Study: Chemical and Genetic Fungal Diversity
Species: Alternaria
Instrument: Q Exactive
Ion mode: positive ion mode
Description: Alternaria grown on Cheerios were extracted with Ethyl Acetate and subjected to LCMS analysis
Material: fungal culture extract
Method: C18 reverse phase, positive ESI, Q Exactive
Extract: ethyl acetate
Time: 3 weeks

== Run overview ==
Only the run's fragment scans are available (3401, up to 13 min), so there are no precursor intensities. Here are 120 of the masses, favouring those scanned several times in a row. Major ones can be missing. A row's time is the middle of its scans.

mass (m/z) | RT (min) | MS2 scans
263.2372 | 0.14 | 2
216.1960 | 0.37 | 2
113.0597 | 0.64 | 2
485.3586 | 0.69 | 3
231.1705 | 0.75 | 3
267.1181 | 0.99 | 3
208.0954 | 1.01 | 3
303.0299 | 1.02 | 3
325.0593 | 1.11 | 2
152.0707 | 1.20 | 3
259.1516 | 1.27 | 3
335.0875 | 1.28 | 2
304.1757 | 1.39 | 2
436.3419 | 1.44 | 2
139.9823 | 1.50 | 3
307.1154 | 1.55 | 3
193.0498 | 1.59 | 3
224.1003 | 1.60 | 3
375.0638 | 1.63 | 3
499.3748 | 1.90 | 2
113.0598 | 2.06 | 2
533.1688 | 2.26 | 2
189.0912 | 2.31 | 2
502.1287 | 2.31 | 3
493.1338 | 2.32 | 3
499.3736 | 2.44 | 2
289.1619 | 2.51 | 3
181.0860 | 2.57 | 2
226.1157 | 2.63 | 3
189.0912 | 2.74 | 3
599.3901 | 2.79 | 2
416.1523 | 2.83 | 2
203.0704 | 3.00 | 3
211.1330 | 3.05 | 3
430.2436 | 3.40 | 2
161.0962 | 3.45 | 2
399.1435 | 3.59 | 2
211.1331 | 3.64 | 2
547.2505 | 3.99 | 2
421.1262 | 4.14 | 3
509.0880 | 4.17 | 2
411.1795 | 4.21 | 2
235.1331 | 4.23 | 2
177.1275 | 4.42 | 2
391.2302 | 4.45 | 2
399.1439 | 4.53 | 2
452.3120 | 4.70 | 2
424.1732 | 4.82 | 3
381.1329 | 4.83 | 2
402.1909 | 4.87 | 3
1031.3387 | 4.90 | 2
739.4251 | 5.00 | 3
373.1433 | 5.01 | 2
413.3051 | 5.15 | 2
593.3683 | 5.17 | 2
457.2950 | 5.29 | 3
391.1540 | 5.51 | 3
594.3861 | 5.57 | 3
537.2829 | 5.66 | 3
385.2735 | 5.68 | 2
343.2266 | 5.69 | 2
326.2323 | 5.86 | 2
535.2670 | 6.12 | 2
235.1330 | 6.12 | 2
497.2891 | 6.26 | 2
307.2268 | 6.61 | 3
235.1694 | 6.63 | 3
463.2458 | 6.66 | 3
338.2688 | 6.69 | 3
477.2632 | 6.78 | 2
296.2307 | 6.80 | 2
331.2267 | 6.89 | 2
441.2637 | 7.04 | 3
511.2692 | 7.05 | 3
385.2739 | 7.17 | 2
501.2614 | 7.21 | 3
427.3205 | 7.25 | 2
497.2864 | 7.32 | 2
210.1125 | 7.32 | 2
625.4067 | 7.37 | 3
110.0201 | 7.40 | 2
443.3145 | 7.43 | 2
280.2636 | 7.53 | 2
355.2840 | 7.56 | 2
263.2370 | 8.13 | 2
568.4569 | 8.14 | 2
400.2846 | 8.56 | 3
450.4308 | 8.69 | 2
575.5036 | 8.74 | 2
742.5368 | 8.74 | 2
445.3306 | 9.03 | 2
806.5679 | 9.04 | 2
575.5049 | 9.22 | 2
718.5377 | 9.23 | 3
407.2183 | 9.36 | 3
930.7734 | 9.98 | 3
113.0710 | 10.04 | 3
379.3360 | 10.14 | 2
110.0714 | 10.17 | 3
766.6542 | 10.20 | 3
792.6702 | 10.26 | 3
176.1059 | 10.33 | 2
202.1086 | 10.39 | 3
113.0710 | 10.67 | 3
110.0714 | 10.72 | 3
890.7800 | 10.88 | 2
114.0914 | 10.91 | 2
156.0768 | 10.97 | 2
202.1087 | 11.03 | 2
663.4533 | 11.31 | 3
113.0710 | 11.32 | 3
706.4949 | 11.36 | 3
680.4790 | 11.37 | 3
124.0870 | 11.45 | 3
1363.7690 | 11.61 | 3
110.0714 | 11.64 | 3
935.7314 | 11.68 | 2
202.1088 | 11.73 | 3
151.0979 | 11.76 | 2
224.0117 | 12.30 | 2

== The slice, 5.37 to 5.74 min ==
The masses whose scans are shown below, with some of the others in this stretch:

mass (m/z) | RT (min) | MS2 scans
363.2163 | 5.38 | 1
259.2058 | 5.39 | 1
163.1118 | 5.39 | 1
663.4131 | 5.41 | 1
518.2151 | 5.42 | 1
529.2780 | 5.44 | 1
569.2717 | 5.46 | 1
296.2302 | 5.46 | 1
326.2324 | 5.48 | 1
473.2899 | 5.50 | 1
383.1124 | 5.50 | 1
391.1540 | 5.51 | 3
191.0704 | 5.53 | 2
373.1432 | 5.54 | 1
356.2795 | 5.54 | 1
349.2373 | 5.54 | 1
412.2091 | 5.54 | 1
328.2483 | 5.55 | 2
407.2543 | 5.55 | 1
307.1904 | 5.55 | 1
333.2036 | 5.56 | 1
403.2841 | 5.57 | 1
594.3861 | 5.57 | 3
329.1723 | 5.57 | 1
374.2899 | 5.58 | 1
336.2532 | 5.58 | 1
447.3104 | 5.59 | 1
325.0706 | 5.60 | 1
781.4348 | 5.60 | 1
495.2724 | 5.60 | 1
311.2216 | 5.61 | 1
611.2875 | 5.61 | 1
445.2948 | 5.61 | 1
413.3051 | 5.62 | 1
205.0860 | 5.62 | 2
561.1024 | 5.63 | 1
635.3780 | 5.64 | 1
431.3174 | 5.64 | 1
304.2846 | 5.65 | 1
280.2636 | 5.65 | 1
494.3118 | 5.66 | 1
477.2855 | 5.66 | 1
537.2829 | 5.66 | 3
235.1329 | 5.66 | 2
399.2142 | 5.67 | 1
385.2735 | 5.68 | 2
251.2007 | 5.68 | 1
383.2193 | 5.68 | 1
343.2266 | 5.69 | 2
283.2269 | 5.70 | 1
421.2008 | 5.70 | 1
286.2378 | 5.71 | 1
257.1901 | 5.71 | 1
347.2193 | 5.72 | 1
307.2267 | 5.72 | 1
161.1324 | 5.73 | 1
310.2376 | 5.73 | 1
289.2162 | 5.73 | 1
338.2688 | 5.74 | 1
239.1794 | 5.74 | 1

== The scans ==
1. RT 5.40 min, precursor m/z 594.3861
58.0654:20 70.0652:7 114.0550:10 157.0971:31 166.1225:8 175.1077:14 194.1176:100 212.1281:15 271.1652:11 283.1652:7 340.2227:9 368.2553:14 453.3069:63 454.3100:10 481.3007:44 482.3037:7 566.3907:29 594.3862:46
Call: Likely formula C30H51N5O7 ([M+H]+, ion C30H52N5O7+). Estimated probability 1.00. Class: Peptidomimetics.
Peak assignments:
  m/z 58.0654 C3H8N+
  m/z 70.0652 C4H8N+
  m/z 114.0550 C5H8NO2+
  m/z 157.0971 C7H13N2O2+
  m/z 166.1225 C10H16NO+
  m/z 175.1077 C7H15N2O3+
  m/z 194.1176 C11H16NO2+
  m/z 212.1281 C11H18NO3+
  m/z 271.1652 C13H23N2O4+
  m/z 283.1652 C14H23N2O4+
  m/z 340.2227 C17H30N3O4+
  m/z 368.2553 C19H34N3O4+
  m/z 453.3069 C23H41N4O5+
  m/z 481.3007 C24H41N4O6+
  m/z 566.3907 C29H52N5O6+ (loss of CO)
  m/z 594.3862 C30H52N5O7+ (precursor)
Chance of each structure for C30H51N5O7 [M+H]+:
  Destruxin B, CCC(C)C1N=C(O)C2CCCN2C(=O)C(CC(C)C)OC(=O)CCN=C(O)C(C)N(C)C(=O)C(C(C)C)N(C)C1=O (11%)
  Bursaphelocide-B, CCC(C)C1N=C(O)C2CCCN2C(=O)C(C(C)CC)OC(=O)CCN=C(O)C(C)N(C)C(=O)C(C(C)C)N(C)C1=O (4%)
  not listed (85%)

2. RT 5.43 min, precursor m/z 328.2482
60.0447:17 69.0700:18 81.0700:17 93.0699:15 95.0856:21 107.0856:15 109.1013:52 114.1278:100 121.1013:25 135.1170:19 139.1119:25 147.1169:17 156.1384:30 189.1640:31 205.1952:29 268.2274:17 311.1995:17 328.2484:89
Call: Composition C18H34NO4+; not identified further. Estimated probability 0.98.
Peak assignments:
  m/z 60.0447 C2H6NO+
  m/z 69.0700 C5H9+
  m/z 81.0700 C6H9+
  m/z 93.0699 C7H9+
  m/z 95.0856 C7H11+
  m/z 107.0856 C8H11+
  m/z 109.1013 C8H13+
  m/z 114.1278 C7H16N+
  m/z 121.1013 C9H13+
  m/z 135.1170 C10H15+
  m/z 139.1119 C9H15O+
  m/z 147.1169 C11H15+
  m/z 156.1384 C9H18NO+
  m/z 205.1952 C15H25+
  m/z 268.2274 C16H30NO2+ (loss of C2H4O2)
  m/z 328.2484 C18H34NO4+ (precursor)

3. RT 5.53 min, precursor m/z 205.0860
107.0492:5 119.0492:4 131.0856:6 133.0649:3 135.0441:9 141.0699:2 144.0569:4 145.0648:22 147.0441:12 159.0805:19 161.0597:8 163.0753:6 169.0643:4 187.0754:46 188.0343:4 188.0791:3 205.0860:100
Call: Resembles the [M+H-H2O]+ spectrum of 8-hydroxy-3-(4-oxopentyl)-3,4-dihydroisochromen-1-one (CC(=O)CCCC1Cc2cccc(O)c2C(=O)O1, m/z 231.1016); the precursor differs by -C2H2. (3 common, 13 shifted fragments) That gives C12H13O3+. Treat the relationship as a lead only.
Peak assignments:
  m/z 107.0492 C7H7O+ (loss of C5H6O2)
  m/z 119.0492 C8H7O+ (loss of C4H6O2)
  m/z 131.0856 C10H11+ (loss of C2H2O3)
  m/z 133.0649 C9H9O+ (loss of C3H4O2)
  m/z 135.0441 C8H7O2+ (loss of C4H6O)
  m/z 141.0699 C11H9+ (loss of CH2O2 + H2O)
  m/z 145.0648 C10H9O+ (loss of C2H4O2)
  m/z 147.0441 C9H7O2+ (loss of C3H6O)
  m/z 159.0805 C11H11O+ (loss of CH2O2)
  m/z 161.0597 C10H9O2+ (loss of C2H4O)
  m/z 163.0753 C10H11O2+ (loss of C2H2O)
  m/z 169.0643 C12H9O+ (loss of 2 H2O)
  m/z 187.0754 C12H11O2+ (loss of H2O)
  m/z 205.0860 C12H13O3+ (precursor)

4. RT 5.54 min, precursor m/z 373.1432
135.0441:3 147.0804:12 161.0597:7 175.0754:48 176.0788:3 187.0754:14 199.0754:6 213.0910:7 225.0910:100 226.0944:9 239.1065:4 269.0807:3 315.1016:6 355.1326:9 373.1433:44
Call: Likely formula C24H20O4 ([M+H]+, ion C24H21O4+). Estimated probability 0.71.
Peak assignments:
  m/z 147.0804 C10H11O+
  m/z 161.0597 C10H9O2+
  m/z 175.0754 C11H11O2+
  m/z 187.0754 C12H11O2+
  m/z 199.0754 C13H11O2+
  m/z 213.0910 C14H13O2+
  m/z 225.0910 C15H13O2+
  m/z 315.1016 C21H15O3+ (loss of C3H6O)
  m/z 355.1326 C24H19O3+ (loss of H2O)
  m/z 373.1433 C24H21O4+ (precursor)

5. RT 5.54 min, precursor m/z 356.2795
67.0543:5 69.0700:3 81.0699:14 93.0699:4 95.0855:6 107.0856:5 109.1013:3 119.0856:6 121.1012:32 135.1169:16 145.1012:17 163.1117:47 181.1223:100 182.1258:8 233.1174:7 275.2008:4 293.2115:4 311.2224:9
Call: Likely formula C20H34O4 ([M+NH4]+, ion C20H38NO4+). Estimated probability 0.91.
Peak assignments:
  m/z 67.0543 C5H7+
  m/z 81.0699 C6H9+
  m/z 93.0699 C7H9+
  m/z 95.0855 C7H11+
  m/z 107.0856 C8H11+
  m/z 119.0856 C9H11+
  m/z 121.1012 C9H13+
  m/z 135.1169 C10H15+
  m/z 145.1012 C11H13+
  m/z 163.1117 C11H15O+
  m/z 181.1223 C11H17O2+
  m/z 311.2224 C18H31O4+ (loss of C2H7N)

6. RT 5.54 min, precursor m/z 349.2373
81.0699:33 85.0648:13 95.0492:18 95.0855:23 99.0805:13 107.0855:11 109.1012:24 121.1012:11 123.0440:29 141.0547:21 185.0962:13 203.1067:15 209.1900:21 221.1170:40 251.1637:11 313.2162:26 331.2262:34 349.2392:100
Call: Composition C21H33O4+; not identified further. Estimated probability 1.00. Class: Prenol lipids.
Peak assignments:
  m/z 81.0699 C6H9+
  m/z 85.0648 C5H9O+
  m/z 95.0492 C6H7O+
  m/z 95.0855 C7H11+
  m/z 99.0805 C6H11O+
  m/z 107.0855 C8H11+
  m/z 109.1012 C8H13+
  m/z 121.1012 C9H13+
  m/z 123.0440 C7H7O2+
  m/z 141.0547 C7H9O3+
  m/z 185.0962 C13H13O+
  m/z 203.1067 C13H15O2+
  m/z 209.1900 C14H25O+
  m/z 221.1170 C13H17O3+
  m/z 251.1637 C15H23O3+ (loss of C6H10O)
  m/z 313.2162 C21H29O2+ (loss of 2 H2O)
  m/z 331.2262 C21H31O3+ (loss of H2O)
  m/z 349.2392 C21H33O4+ (precursor)

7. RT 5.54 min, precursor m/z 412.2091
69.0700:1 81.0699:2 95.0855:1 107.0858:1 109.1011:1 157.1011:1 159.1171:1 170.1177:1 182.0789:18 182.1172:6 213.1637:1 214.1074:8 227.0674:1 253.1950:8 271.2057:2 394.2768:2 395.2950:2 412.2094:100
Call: Likely formula C22H31NO5 ([M+Na]+, ion C22H31NNaO5+). This scan alone may not settle the call. Estimated probability 0.89.
Peak assignments:
  m/z 69.0700 C5H9+
  m/z 81.0699 C6H9+
  m/z 95.0855 C7H11+
  m/z 107.0858 C8H11+
  m/z 109.1011 C8H13+
  m/z 157.1011 C12H13+
  m/z 159.1171 C12H15+
  m/z 170.1177 C9H16NO2+
  m/z 182.0789 C7H13NNaO3+
  m/z 182.1172 C10H16NO2+
  m/z 213.1637 C16H21+
  m/z 214.1074 C10H16NO4+
  m/z 227.0674 C12H12NaO3+
  m/z 253.1950 C19H25+
  m/z 271.2057 C19H27O+
  m/z 412.2094 C22H31NNaO5+ (precursor)

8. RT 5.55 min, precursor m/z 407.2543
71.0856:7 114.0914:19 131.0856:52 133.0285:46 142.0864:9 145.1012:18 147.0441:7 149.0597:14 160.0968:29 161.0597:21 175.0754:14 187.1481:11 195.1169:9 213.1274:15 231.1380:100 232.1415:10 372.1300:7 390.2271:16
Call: Comes out with scan 7, and together they fit one molecule, C22H31NO5, as [M+Na]+ there and [M+NH4]+ here. [M+NH4]+ of C22H31NO5; best candidate, uncertain: Purpuride D, CC(=O)NC(C(=O)OC1CCC(C)(C)C2C=CC3=C(COC3=O)C12C)C(C)C. Estimated probability 0.67.
Peak assignments:
  m/z 71.0856 C5H11+
  m/z 114.0914 C6H12NO+
  m/z 131.0856 C10H11+
  m/z 133.0285 C8H5O2+
  m/z 142.0864 C7H12NO2+
  m/z 145.1012 C11H13+
  m/z 147.0441 C9H7O2+
  m/z 149.0597 C9H9O2+
  m/z 160.0968 C7H14NO3+
  m/z 161.0597 C10H9O2+
  m/z 175.0754 C11H11O2+
  m/z 187.1481 C14H19+
  m/z 195.1169 C15H15+
  m/z 213.1274 C15H17O+
  m/z 231.1380 C15H19O2+
  m/z 390.2271 C22H32NO5+ (loss of NH3)
Chance of each structure for C22H31NO5 [M+NH4]+:
  Purpuride D, CC(=O)NC(C(=O)OC1CCC(C)(C)C2C=CC3=C(COC3=O)C12C)C(C)C (67%)
  not listed (33%)

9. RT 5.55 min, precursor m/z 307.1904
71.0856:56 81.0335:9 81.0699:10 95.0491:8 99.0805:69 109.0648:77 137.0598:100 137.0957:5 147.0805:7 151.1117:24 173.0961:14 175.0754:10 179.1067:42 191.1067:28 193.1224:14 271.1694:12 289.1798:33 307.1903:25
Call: Composition C18H27O4+; not identified further. Estimated probability 1.00.
Peak assignments:
  m/z 71.0856 C5H11+
  m/z 81.0335 C5H5O+
  m/z 81.0699 C6H9+
  m/z 95.0491 C6H7O+
  m/z 99.0805 C6H11O+
  m/z 109.0648 C7H9O+
  m/z 137.0598 C8H9O2+
  m/z 137.0957 C9H13O+
  m/z 147.0805 C10H11O+
  m/z 151.1117 C10H15O+
  m/z 173.0961 C12H13O+
  m/z 175.0754 C11H11O2+
  m/z 179.1067 C11H15O2+
  m/z 191.1067 C12H15O2+
  m/z 193.1224 C12H17O2+
  m/z 271.1694 C18H23O2+ (loss of 2 H2O)
  m/z 289.1798 C18H25O3+ (loss of H2O)
  m/z 307.1903 C18H27O4+ (precursor)

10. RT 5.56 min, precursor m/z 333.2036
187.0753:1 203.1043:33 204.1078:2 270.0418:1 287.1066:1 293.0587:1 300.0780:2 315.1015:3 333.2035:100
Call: Composition C18H30NaO4+; not identified further. Another ion of the same compound would help confirm this. Estimated probability 0.93.
Peak assignments:
  m/z 203.1043 C11H16NaO2+
  m/z 333.2035 C18H30NaO4+ (precursor)

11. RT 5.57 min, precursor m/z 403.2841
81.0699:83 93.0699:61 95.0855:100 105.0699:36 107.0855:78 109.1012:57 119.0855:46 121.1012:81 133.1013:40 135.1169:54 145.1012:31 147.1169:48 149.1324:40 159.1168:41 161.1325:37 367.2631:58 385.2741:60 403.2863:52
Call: [M+H]+ of C25H38O4; best candidate, uncertain: terpestacin, CC1=CCC2(C)C(=O)C(O)=C(C(C)CO)C2CC=C(C)C(O)CCC(C)=CCC1. Estimated probability 0.51.
Peak assignments:
  m/z 81.0699 C6H9+
  m/z 93.0699 C7H9+
  m/z 95.0855 C7H11+
  m/z 105.0699 C8H9+
  m/z 107.0855 C8H11+
  m/z 109.1012 C8H13+
  m/z 119.0855 C9H11+
  m/z 121.1012 C9H13+
  m/z 133.1013 C10H13+
  m/z 135.1169 C10H15+
  m/z 145.1012 C11H13+
  m/z 147.1169 C11H15+
  m/z 149.1324 C11H17+
  m/z 159.1168 C12H15+
  m/z 161.1325 C12H17+
  m/z 367.2631 C25H35O2+ (loss of 2 H2O)
  m/z 385.2741 C25H37O3+ (loss of H2O)
  m/z 403.2863 C25H39O4+ (precursor)
Chance of each structure for C25H38O4 [M+H]+:
  terpestacin, CC1=CCC2(C)C(=O)C(O)=C(C(C)CO)C2CC=C(C)C(O)CCC(C)=CCC1 (51%)
  not listed (49%)

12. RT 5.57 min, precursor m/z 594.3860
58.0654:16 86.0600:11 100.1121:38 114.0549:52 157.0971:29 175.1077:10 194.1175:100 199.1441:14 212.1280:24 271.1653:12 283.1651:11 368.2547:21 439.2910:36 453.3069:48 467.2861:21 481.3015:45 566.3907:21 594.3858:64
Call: Likely formula C30H51N5O7 ([M+H]+, ion C30H52N5O7+). Estimated probability 1.00. Class: Peptidomimetics.
Peak assignments:
  m/z 58.0654 C3H8N+
  m/z 86.0600 C4H8NO+
  m/z 100.1121 C6H14N+
  m/z 114.0549 C5H8NO2+
  m/z 157.0971 C7H13N2O2+
  m/z 175.1077 C7H15N2O3+
  m/z 194.1175 C11H16NO2+
  m/z 199.1441 C10H19N2O2+
  m/z 212.1280 C11H18NO3+
  m/z 271.1653 C13H23N2O4+
  m/z 283.1651 C14H23N2O4+
  m/z 368.2547 C19H34N3O4+
  m/z 439.2910 C22H39N4O5+
  m/z 453.3069 C23H41N4O5+
  m/z 467.2861 C23H39N4O6+
  m/z 481.3015 C24H41N4O6+
  m/z 566.3907 C29H52N5O6+ (loss of CO)
  m/z 594.3858 C30H52N5O7+ (precursor)
Chance of each structure for C30H51N5O7 [M+H]+:
  Destruxin B, CCC(C)C1N=C(O)C2CCCN2C(=O)C(CC(C)C)OC(=O)CCN=C(O)C(C)N(C)C(=O)C(C(C)C)N(C)C1=O (10%)
  Bursaphelocide-B, CCC(C)C1N=C(O)C2CCCN2C(=O)C(C(C)CC)OC(=O)CCN=C(O)C(C)N(C)C(=O)C(C(C)C)N(C)C1=O (5%)
  not listed (85%)

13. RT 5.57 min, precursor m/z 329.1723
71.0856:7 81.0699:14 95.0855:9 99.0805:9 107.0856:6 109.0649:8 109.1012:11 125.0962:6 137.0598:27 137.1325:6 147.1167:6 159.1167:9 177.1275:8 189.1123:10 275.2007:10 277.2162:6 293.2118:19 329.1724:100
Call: Composition C18H26NaO4+; not identified further. Another ion of the same compound would help confirm this. Estimated probability 0.98.
Peak assignments:
  m/z 71.0856 C5H11+
  m/z 81.0699 C6H9+
  m/z 95.0855 C7H11+
  m/z 99.0805 C6H11O+
  m/z 107.0856 C8H11+
  m/z 109.0649 C7H9O+
  m/z 109.1012 C8H13+
  m/z 125.0962 C8H13O+
  m/z 137.0598 C8H9O2+
  m/z 137.1325 C10H17+
  m/z 147.1167 C11H15+
  m/z 159.1167 C12H15+
  m/z 177.1275 C12H17O+
  m/z 189.1123 C9H17O4+
  m/z 329.1724 C18H26NaO4+ (precursor)

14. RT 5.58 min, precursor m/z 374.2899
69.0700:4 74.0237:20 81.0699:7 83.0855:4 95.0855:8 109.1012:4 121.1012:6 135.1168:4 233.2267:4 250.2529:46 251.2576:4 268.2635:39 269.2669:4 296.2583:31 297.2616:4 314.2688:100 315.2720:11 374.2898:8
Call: Likely formula C20H39NO5 ([M+H]+, ion C20H40NO5+). Estimated probability 0.96. Class: Carboxylic acids and derivatives.
Peak assignments:
  m/z 69.0700 C5H9+
  m/z 74.0237 C2H4NO2+
  m/z 81.0699 C6H9+
  m/z 95.0855 C7H11+
  m/z 121.1012 C9H13+
  m/z 135.1168 C10H15+
  m/z 250.2529 C17H32N+
  m/z 268.2635 C17H34NO+
  m/z 296.2583 C18H34NO2+ (loss of C2H6O3)
  m/z 314.2688 C18H36NO3+ (loss of C2H4O2)
  m/z 374.2898 C20H40NO5+ (precursor)
Chance of each structure for C20H39NO5 [M+H]+:
  CCCCCCCCCCCCCC(CC(O)C(N)C(=O)O)OC(C)=O (in silico) (12%)
  not listed (88%)

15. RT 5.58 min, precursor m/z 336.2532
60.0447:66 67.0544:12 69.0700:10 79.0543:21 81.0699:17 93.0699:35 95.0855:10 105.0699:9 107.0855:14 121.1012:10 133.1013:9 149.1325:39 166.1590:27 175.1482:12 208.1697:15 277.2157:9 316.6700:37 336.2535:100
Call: Composition C20H34NO3+; not identified further. Estimated probability 1.00.
Peak assignments:
  m/z 60.0447 C2H6NO+
  m/z 67.0544 C5H7+
  m/z 69.0700 C5H9+
  m/z 79.0543 C6H7+
  m/z 81.0699 C6H9+
  m/z 93.0699 C7H9+
  m/z 95.0855 C7H11+
  m/z 105.0699 C8H9+
  m/z 107.0855 C8H11+
  m/z 121.1012 C9H13+
  m/z 133.1013 C10H13+
  m/z 149.1325 C11H17+
  m/z 166.1590 C11H20N+
  m/z 175.1482 C13H19+
  m/z 208.1697 C13H22NO+
  m/z 277.2157 C18H29O2+ (loss of C2H5NO)
  m/z 336.2535 C20H34NO3+ (precursor)

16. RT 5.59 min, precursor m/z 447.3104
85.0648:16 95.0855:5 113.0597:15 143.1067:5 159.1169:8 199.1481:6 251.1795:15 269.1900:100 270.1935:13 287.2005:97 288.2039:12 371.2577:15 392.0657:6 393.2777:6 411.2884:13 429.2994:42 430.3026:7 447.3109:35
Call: Composition C27H43O5+; not identified further. Estimated probability 1.00. Class: Steroids and steroid derivatives.
Peak assignments:
  m/z 85.0648 C5H9O+
  m/z 95.0855 C7H11+
  m/z 113.0597 C6H9O2+
  m/z 143.1067 C8H15O2+
  m/z 159.1169 C12H15+
  m/z 199.1481 C15H19+
  m/z 269.1900 C19H25O+
  m/z 287.2005 C19H27O2+
  m/z 371.2577 C24H35O3+ (loss of C3H8O2)
  m/z 393.2777 C27H37O2+ (loss of 3 H2O)
  m/z 411.2884 C27H39O3+ (loss of 2 H2O)
  m/z 429.2994 C27H41O4+ (loss of H2O)
  m/z 447.3109 C27H43O5+ (precursor)

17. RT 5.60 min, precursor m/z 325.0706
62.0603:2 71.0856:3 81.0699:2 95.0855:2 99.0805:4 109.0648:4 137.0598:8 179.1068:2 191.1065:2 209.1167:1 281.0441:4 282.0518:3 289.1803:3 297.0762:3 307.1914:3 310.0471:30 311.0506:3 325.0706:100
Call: [M+H]+ of C18H12O6; best candidate, uncertain: Sterigmatocystin, COc1cc2c(c3oc4cccc(O)c4c(=O)c13)C1C=COC1O2. Estimated probability 0.69.
Peak assignments:
  m/z 281.0441 C16H9O5+ (loss of C2H4O)
  m/z 282.0518 C16H10O5+•
  m/z 297.0762 C17H13O5+ (loss of CO)
  m/z 310.0471 C17H10O6+•
  m/z 325.0706 C18H13O6+ (precursor)
Chance of each structure for C18H12O6 [M+H]+:
  Sterigmatocystin, COc1cc2c(c3oc4cccc(O)c4c(=O)c13)C1C=COC1O2 (69%)
  4-(furan-3-yl)-3,8-dihydroxy-1-methoxyxanthen-9-one, COc1cc(O)c(-c2ccoc2)c2oc3cccc(O)c3c(=O)c12 (3%)
  not listed (28%)

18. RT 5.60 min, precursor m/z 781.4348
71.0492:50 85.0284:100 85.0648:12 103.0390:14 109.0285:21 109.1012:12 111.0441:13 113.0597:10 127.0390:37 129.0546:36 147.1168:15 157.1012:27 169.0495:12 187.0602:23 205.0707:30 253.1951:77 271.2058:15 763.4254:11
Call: Likely formula C41H64O14 ([M+H]+, ion C41H65O14+). Estimated probability 0.81.
Peak assignments:
  m/z 71.0492 C4H7O+
  m/z 85.0284 C4H5O2+
  m/z 85.0648 C5H9O+
  m/z 103.0390 C4H7O3+
  m/z 109.0285 C6H5O2+
  m/z 109.1012 C8H13+
  m/z 111.0441 C6H7O2+
  m/z 113.0597 C6H9O2+
  m/z 127.0390 C6H7O3+
  m/z 129.0546 C6H9O3+
  m/z 147.1168 C11H15+
  m/z 157.1012 C12H13+
  m/z 169.0495 C8H9O4+
  m/z 187.0602 C8H11O5+
  m/z 205.0707 C8H13O6+
  m/z 253.1951 C19H25+
  m/z 271.2058 C19H27O+
  m/z 763.4254 C41H63O13+ (loss of H2O)

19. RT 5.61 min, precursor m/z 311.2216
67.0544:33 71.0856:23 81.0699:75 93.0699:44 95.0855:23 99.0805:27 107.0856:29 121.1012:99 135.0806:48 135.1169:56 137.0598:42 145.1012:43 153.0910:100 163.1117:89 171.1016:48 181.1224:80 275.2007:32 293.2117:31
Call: Composition C18H31O4+; not identified further. Estimated probability 1.00.
Peak assignments:
  m/z 67.0544 C5H7+
  m/z 71.0856 C5H11+
  m/z 81.0699 C6H9+
  m/z 93.0699 C7H9+
  m/z 95.0855 C7H11+
  m/z 99.0805 C6H11O+
  m/z 107.0856 C8H11+
  m/z 121.1012 C9H13+
  m/z 135.0806 C9H11O+
  m/z 135.1169 C10H15+
  m/z 137.0598 C8H9O2+
  m/z 145.1012 C11H13+
  m/z 153.0910 C9H13O2+
  m/z 163.1117 C11H15O+
  m/z 171.1016 C9H15O3+
  m/z 181.1224 C11H17O2+
  m/z 275.2007 C18H27O2+ (loss of 2 H2O)
  m/z 293.2117 C18H29O3+ (loss of H2O)

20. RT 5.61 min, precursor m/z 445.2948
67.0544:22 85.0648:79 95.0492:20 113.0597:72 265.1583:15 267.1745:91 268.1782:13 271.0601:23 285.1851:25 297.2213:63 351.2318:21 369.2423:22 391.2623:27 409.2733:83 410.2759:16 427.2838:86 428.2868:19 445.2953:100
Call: Composition C27H41O5+; not identified further. Estimated probability 1.00.
Peak assignments:
  m/z 67.0544 C5H7+
  m/z 85.0648 C5H9O+
  m/z 95.0492 C6H7O+
  m/z 113.0597 C6H9O2+
  m/z 267.1745 C19H23O+
  m/z 285.1851 C19H25O2+
  m/z 297.2213 C21H29O+
  m/z 351.2318 C24H31O2+
  m/z 369.2423 C24H33O3+ (loss of C3H8O2)
  m/z 391.2623 C27H35O2+ (loss of 3 H2O)
  m/z 409.2733 C27H37O3+ (loss of 2 H2O)
  m/z 427.2838 C27H39O4+ (loss of H2O)
  m/z 445.2953 C27H41O5+ (precursor)

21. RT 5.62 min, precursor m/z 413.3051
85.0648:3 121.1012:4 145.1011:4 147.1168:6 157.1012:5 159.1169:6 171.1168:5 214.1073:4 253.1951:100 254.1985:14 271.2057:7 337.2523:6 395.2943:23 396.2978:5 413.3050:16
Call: Composition C27H41O3+; not identified further. Estimated probability 0.99. Class: Steroids and steroid derivatives.
Peak assignments:
  m/z 121.1012 C9H13+
  m/z 147.1168 C11H15+
  m/z 157.1012 C12H13+
  m/z 159.1169 C12H15+
  m/z 171.1168 C13H15+
  m/z 253.1951 C19H25+
  m/z 271.2057 C19H27O+
  m/z 337.2523 C24H33O+ (loss of C3H8O2)
  m/z 395.2943 C27H39O2+ (loss of H2O)
  m/z 413.3050 C27H41O3+ (precursor)

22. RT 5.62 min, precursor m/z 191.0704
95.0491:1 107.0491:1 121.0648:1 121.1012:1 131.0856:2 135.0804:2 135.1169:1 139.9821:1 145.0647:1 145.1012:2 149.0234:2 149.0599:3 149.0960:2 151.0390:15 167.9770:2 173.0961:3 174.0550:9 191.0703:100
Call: Best ion formula, uncertain: C11H11O3+. Estimated probability 0.86.
Peak assignments:
  m/z 95.0491 C6H7O+ (loss of C5H4O2)
  m/z 107.0491 C7H7O+ (loss of C4H4O2)
  m/z 121.0648 C8H9O+ (loss of C3H2O2)
  m/z 135.0804 C9H11O+ (loss of C2O2)
  m/z 145.0647 C10H9O+ (loss of CH2O2)
  m/z 149.0234 C8H5O3+ (loss of C3H6)
  m/z 149.0599 C9H9O2+ (loss of C2H2O)
  m/z 151.0390 C8H7O3+ (loss of C3H4)
  m/z 191.0703 C11H11O3+ (precursor)

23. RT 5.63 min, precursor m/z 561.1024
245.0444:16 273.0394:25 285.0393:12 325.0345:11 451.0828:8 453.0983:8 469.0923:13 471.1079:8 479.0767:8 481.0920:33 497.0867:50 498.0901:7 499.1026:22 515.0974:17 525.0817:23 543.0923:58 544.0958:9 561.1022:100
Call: Composition C29H21O12+; not identified further. Estimated probability 0.99.
Peak assignments:
  m/z 245.0444 C13H9O5+
  m/z 273.0394 C14H9O6+
  m/z 285.0393 C15H9O6+
  m/z 325.0345 C17H9O7+
  m/z 451.0828 C27H15O7+
  m/z 453.0983 C27H17O7+
  m/z 469.0923 C27H17O8+ (loss of C2H4O4)
  m/z 471.1079 C27H19O8+ (loss of C2H2O4)
  m/z 479.0767 C28H15O8+
  m/z 481.0920 C28H17O8+ (loss of CH4O4)
  m/z 497.0867 C28H17O9+ (loss of CH2O2 + H2O)
  m/z 499.1026 C28H19O9+ (loss of CH2O3)
  m/z 515.0974 C28H19O10+ (loss of CH2O2)
  m/z 525.0817 C29H17O10+ (loss of 2 H2O)
  m/z 543.0923 C29H19O11+ (loss of H2O)
  m/z 561.1022 C29H21O12+ (precursor)

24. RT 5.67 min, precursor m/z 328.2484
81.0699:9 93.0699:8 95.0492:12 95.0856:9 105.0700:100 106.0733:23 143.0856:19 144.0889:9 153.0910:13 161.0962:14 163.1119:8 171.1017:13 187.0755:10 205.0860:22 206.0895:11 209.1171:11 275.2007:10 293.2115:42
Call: Best ion formula, uncertain: C18H34NO4+. Estimated probability 0.57.
Peak assignments:
  m/z 81.0699 C6H9+
  m/z 93.0699 C7H9+
  m/z 95.0492 C6H7O+
  m/z 95.0856 C7H11+
  m/z 105.0700 C8H9+
  m/z 143.0856 C11H11+
  m/z 153.0910 C9H13O2+
  m/z 161.0962 C11H13O+
  m/z 163.1119 C11H15O+
  m/z 171.1017 C9H15O3+
  m/z 275.2007 C18H27O2+ (loss of 2 H2O + NH3)
  m/z 293.2115 C18H29O3+ (loss of H2O + NH3)

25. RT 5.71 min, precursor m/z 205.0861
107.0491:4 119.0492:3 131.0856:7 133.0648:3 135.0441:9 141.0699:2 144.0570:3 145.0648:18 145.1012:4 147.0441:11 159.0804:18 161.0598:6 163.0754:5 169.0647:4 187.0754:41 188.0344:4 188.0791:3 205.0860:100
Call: Level 3: related to the [M+H-H2O]+ ion of 8-hydroxy-3-(4-oxopentyl)-3,4-dihydroisochromen-1-one, CC(=O)CCCC1Cc2cccc(O)c2C(=O)O1, with -C2H2 (-26.0157 Da). (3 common, 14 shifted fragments) Ion formula C12H13O3+. Treat the relationship as a lead only.
Peak assignments:
  m/z 107.0491 C7H7O+ (loss of C5H6O2)
  m/z 119.0492 C8H7O+ (loss of C4H6O2)
  m/z 131.0856 C10H11+ (loss of C2H2O3)
  m/z 133.0648 C9H9O+ (loss of C3H4O2)
  m/z 135.0441 C8H7O2+ (loss of C4H6O)
  m/z 141.0699 C11H9+ (loss of CH2O2 + H2O)
  m/z 145.0648 C10H9O+ (loss of C2H4O2)
  m/z 147.0441 C9H7O2+ (loss of C3H6O)
  m/z 159.0804 C11H11O+ (loss of CH2O2)
  m/z 161.0598 C10H9O2+ (loss of C2H4O)
  m/z 163.0754 C10H11O2+ (loss of C2H2O)
  m/z 169.0647 C12H9O+ (loss of 2 H2O)
  m/z 187.0754 C12H11O2+ (loss of H2O)
  m/z 205.0860 C12H13O3+ (precursor)

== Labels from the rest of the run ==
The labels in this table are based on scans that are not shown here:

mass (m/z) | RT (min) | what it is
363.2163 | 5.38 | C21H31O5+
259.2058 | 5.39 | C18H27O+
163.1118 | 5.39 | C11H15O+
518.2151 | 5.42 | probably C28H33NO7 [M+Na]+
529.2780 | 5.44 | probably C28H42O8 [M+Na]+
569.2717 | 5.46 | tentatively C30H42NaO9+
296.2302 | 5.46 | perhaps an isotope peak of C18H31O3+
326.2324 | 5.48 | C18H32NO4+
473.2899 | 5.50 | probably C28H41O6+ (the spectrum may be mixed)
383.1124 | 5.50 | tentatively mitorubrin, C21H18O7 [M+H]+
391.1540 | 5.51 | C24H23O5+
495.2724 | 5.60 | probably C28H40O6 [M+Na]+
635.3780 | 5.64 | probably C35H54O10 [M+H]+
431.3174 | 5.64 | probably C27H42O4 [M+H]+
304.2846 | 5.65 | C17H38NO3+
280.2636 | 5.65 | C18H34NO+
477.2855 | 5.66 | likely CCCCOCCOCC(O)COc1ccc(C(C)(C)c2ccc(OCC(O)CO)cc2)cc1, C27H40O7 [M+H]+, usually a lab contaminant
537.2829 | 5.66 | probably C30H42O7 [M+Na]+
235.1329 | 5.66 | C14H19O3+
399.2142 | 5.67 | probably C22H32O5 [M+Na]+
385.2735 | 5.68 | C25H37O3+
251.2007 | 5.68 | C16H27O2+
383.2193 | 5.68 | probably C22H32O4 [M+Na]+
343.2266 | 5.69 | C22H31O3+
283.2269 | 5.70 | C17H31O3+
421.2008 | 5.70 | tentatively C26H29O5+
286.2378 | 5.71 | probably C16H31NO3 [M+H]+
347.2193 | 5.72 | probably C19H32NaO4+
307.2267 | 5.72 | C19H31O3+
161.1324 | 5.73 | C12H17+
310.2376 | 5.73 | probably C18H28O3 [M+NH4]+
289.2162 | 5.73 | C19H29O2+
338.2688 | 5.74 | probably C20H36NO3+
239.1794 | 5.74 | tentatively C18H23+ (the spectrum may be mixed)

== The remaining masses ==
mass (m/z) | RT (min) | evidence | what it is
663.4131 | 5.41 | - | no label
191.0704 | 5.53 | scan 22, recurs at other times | tentatively C11H11O3+ (perhaps background, or a peak's tail)
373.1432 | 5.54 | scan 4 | probably C24H20O4 [M+H]+
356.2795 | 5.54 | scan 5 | probably C20H34O4 [M+NH4]+
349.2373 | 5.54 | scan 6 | C21H33O4+
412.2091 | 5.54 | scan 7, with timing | probably [M+Na]+ of the molecule that gives 407.2543 (tentatively Purpuride D)
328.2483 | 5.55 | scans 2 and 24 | C18H34NO4+
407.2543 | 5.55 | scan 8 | tentatively Purpuride D, C22H31NO5 [M+NH4]+
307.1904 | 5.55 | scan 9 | C18H27O4+
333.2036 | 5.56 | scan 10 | probably C18H30NaO4+
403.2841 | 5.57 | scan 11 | tentatively terpestacin, C25H38O4 [M+H]+
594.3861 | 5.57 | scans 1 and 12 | probably C30H51N5O7 [M+H]+
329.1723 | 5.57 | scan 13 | probably C18H26NaO4+
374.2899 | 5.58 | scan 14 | probably C20H39NO5 [M+H]+
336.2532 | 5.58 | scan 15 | C20H34NO3+
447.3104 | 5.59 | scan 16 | C27H43O5+
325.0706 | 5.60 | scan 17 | tentatively Sterigmatocystin, C18H12O6 [M+H]+
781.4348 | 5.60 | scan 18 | probably C41H64O14 [M+H]+
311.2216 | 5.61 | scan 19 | C18H31O4+
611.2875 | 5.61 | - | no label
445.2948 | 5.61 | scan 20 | C27H41O5+
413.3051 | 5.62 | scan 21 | C27H41O3+
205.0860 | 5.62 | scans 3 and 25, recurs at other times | C12H13O3+ (perhaps background, or a peak's tail)
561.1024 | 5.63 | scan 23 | C29H21O12+
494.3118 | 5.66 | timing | probably [M+NH4]+ of the molecule that gives 477.2855 (C27H40O7), usually a lab contaminant
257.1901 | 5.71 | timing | probably [M+H-2H2O]+ of the molecule that gives 310.2376 (C18H28O3)

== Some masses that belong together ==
- At 5.55 min, 2 masses probably come from one molecule, tentatively Purpuride D (C22H31NO5): 407.2543 [M+NH4]+ and 412.2091 [M+Na]+.
- At 5.66 min, 2 masses probably come from one molecule, likely CCCCOCCOCC(O)COc1ccc(C(C)(C)c2ccc(OCC(O)CO)cc2)cc1 (C27H40O7), usually a lab contaminant: 477.2855 [M+H]+ and 494.3118 [M+NH4]+.
- At 5.73 min, 2 masses probably come from one molecule, C18H28O3: 310.2376 [M+NH4]+ and 257.1901 [M+H-2H2O]+.